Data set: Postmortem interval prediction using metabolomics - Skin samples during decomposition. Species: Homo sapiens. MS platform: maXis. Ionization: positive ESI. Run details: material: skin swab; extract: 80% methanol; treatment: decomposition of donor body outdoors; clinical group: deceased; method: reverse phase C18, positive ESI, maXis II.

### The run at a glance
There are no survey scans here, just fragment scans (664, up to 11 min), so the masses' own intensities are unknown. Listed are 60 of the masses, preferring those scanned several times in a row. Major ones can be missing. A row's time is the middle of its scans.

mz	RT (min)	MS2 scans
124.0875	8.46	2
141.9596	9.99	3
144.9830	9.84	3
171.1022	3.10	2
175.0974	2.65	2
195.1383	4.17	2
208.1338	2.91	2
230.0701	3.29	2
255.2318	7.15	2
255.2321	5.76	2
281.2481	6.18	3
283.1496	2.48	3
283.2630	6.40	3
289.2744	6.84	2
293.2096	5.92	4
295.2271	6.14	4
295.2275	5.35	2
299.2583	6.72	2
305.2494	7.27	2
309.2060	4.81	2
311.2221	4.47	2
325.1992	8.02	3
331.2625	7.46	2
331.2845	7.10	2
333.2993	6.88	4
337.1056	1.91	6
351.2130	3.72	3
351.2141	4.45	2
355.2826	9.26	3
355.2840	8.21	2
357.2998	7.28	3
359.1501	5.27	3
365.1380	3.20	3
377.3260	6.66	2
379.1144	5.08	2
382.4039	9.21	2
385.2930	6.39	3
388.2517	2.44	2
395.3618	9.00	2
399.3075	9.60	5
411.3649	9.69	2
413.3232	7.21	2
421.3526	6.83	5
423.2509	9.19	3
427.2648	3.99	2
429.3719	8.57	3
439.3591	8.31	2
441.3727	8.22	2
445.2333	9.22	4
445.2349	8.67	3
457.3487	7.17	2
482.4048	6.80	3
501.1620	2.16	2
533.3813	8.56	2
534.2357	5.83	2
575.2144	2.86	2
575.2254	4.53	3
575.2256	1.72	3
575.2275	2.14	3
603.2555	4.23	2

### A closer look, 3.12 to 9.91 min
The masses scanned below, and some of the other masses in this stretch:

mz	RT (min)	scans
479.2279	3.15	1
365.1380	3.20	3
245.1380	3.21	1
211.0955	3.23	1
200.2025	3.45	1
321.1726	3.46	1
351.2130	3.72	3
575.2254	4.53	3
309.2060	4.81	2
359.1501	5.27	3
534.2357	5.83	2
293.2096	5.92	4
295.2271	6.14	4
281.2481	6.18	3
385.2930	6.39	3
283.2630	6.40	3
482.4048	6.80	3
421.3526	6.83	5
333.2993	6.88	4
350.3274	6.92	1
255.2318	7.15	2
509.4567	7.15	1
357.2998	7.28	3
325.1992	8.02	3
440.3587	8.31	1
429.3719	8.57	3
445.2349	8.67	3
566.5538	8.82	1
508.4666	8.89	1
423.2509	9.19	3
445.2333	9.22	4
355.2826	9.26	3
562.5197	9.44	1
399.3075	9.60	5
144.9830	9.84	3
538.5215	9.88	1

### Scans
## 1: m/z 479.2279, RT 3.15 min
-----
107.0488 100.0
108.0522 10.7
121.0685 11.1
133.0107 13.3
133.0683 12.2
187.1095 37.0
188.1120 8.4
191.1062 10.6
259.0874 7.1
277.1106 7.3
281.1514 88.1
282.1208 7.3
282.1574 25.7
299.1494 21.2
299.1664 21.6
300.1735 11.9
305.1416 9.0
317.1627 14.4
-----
[M+H]+ of C25H34O9; a weak lead is OCC1OC(OC(CCc2ccc(O)cc2)CC(O)CCc2ccc(O)cc2)C(O)C(O)C1O or something close to it. This scan alone may not settle the call.
Ranked candidates for C25H34O9 [M+H]+: OCC1OC(OC(CCc2ccc(O)cc2)CC(O)CCc2ccc(O)cc2)C(O)C(O)C1O, p=26%; OCC1OC(OC(CCc2ccc(O)cc2)C(O)CCCc2ccc(O)cc2)C(O)C(O)C1O, p=3%; not listed, p=71%
Peak assignments: m/z 107.0488 C7H7O+; m/z 191.1062 C12H15O2+; m/z 281.1514 C19H21O2+; m/z 299.1494 C15H23O6+; m/z 299.1664 C19H23O3+; m/z 305.1416 C17H21O5+; m/z 317.1627 C15H25O7+

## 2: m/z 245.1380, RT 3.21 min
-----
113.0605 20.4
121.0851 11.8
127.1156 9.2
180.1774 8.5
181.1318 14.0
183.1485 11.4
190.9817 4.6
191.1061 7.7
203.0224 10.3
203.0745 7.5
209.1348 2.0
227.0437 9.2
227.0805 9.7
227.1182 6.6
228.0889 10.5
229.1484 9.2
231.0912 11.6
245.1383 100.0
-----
Best ion formula, uncertain: C12H21O5+. This scan alone may not settle the call.

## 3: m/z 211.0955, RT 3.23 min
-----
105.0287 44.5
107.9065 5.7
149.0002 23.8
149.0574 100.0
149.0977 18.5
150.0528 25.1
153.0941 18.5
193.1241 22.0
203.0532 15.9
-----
Best ion formula, uncertain: C11H15O4+. Some main peaks are unassigned, so the spectrum may be mixed.

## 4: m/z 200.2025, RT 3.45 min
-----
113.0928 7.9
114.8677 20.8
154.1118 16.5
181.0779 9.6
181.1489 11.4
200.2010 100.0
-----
Best ion formula, uncertain: C12H26NO+. This scan alone may not settle the call.

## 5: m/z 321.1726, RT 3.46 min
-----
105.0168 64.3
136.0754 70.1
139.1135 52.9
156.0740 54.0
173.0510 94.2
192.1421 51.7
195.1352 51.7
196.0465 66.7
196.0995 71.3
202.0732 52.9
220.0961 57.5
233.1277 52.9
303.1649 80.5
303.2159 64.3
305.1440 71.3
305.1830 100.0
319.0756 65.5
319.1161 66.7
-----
Mass differences fit H2O to 303.1649. Small ions: 139.1135 C9H15O+, 105.0168 C3H5O4+.

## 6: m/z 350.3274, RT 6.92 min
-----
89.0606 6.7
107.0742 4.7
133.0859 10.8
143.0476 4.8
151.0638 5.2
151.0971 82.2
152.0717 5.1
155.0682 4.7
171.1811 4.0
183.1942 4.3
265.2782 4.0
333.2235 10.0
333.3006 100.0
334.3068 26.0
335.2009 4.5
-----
C19H44NO4+; most likely C19H40O4 as [M+NH4]+. No structure assigned.
Ranked candidates for C19H40O4 [M+NH4]+: 2-[2-(2-tridecoxyethoxy)ethoxy]ethanol, CCCCCCCCCCCCCOCCOCCOCCO, p=50%; 2-[2-[2-(11-methyldodecoxy)ethoxy]ethoxy]ethanol, CC(C)CCCCCCCCCCOCCOCCOCCO, p=8%; not listed, p=42%
Peak assignments: m/z 151.0971 C6H15O4+; m/z 333.3006 C19H41O4+ (NH3 lost)

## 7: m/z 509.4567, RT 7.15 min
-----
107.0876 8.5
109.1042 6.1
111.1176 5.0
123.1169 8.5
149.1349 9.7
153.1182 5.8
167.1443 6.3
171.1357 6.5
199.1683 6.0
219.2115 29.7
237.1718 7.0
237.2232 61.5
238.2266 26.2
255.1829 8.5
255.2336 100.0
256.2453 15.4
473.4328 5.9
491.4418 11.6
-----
The ion is C32H61O4+.
Peak assignments: m/z 111.1176 C8H15+; m/z 123.1169 C9H15+; m/z 167.1443 C11H19O+; m/z 199.1683 C12H23O2+; m/z 219.2115 C16H27+; m/z 237.2232 C16H29O+; m/z 255.2336 C16H31O2+; m/z 473.4328 C32H57O2+ (2 H2O lost); m/z 491.4418 C32H59O3+ (H2O lost)

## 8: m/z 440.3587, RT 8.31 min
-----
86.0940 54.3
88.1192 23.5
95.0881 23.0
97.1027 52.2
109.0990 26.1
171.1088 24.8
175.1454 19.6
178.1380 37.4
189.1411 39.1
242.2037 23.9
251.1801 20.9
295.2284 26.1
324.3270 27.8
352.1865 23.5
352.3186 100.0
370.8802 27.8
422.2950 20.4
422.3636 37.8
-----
Best ion formula, uncertain: C30H47O2+. The selected precursor is its M+1 isotope peak.

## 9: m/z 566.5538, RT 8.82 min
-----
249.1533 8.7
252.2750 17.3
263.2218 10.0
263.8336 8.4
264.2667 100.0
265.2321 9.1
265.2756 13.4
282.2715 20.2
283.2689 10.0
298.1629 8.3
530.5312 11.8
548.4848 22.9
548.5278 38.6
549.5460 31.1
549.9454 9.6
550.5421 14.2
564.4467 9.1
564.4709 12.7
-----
A weak lead: Cer 36:1;O2, C36H71NO3, [M+H]+. This scan alone may not settle the call.
Peak assignments: m/z 264.2667 C18H34N+; m/z 530.5312 C36H68NO+ (2 H2O lost)

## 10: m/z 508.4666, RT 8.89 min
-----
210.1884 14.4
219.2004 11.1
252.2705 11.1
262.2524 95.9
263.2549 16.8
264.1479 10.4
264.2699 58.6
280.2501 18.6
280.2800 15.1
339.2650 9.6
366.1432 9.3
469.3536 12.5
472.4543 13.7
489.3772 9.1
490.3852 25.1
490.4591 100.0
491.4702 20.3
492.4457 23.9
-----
C32H62NO3+; most likely C32H61NO3 as [M+H]+. No structure assigned.
Peak assignments: m/z 252.2705 C17H34N+; m/z 262.2524 C18H32N+; m/z 264.2699 C18H34N+; m/z 472.4543 C32H58NO+ (2 H2O lost); m/z 490.4591 C32H60NO2+ (H2O lost); m/z 492.4457 C31H58NO3+ (CH4 lost)

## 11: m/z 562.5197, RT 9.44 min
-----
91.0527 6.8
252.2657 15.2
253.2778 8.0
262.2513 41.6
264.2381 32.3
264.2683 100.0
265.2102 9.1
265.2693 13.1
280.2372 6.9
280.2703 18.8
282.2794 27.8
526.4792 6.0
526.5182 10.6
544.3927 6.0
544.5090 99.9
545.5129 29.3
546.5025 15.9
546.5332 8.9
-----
[M+H]+ of Cer 36:3;O2, C36H67NO3 (rule-based lipid annotation).
Peak assignments: m/z 91.0527 C7H7+; m/z 262.2513 C18H32N+; m/z 264.2683 C18H34N+; m/z 282.2794 C18H36NO+; m/z 544.5090 C36H66NO2+ (H2O lost)

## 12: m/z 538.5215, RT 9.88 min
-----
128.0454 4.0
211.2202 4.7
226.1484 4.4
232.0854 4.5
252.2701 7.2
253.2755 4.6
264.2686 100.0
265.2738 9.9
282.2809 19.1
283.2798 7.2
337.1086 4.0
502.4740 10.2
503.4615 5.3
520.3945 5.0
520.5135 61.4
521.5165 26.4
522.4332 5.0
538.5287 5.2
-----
[M+H]+ of C34H67NO3. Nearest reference: Cer 18:1;O2/16:0; the fit is partial. Double-bond positions are not determined.
Peak assignments: m/z 252.2701 C17H34N+; m/z 264.2686 C18H34N+; m/z 282.2809 C18H36NO+; m/z 520.5135 C34H66NO2+ (H2O lost)

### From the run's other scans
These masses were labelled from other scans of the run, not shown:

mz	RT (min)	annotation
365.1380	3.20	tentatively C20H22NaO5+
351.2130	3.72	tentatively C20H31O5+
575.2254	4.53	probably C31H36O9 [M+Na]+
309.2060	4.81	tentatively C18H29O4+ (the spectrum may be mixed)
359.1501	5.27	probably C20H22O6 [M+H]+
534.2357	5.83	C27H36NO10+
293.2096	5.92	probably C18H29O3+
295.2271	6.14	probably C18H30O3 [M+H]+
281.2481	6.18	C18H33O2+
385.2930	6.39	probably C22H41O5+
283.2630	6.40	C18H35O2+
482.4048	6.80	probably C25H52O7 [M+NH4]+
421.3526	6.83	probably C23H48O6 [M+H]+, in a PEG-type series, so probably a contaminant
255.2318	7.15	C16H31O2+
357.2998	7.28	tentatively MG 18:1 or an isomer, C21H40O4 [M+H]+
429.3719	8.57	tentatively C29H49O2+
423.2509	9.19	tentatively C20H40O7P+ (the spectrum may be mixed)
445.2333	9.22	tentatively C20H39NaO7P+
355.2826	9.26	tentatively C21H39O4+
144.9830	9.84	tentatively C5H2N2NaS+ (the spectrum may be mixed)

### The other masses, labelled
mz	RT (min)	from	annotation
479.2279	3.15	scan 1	tentatively OCC1OC(OC(CCc2ccc(O)cc2)CC(O)CCc2ccc(O)cc2)C(O)C(O)C1O or an isomer, C25H34O9 [M+H]+
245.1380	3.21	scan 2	tentatively C12H21O5+
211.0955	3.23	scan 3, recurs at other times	tentatively C11H15O4+ (the spectrum may be mixed) (perhaps background, or a peak's tail)
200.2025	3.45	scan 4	tentatively C12H26NO+
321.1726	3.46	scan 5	unlabelled
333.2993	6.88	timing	probably [M+H]+ of the molecule that gives 350.3274 (C19H40O4)
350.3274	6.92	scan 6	probably C19H40O4 [M+NH4]+
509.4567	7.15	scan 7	C32H61O4+
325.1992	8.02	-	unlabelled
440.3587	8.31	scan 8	perhaps an isotope peak of C30H47O2+
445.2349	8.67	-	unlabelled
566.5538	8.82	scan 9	tentatively Cer 36:1;O2, C36H71NO3 [M+H]+
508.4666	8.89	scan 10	probably C32H61NO3 [M+H]+
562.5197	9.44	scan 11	Cer 36:3;O2, C36H67NO3 [M+H]+
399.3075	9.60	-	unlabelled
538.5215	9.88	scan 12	tentatively Cer 18:1;O2/16:0 or an isomer, C34H67NO3 [M+H]+

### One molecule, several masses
- At 6.92 min, 2 masses probably come from one molecule, C19H40O4: 350.3274 [M+NH4]+ and 333.2993 [M+H]+.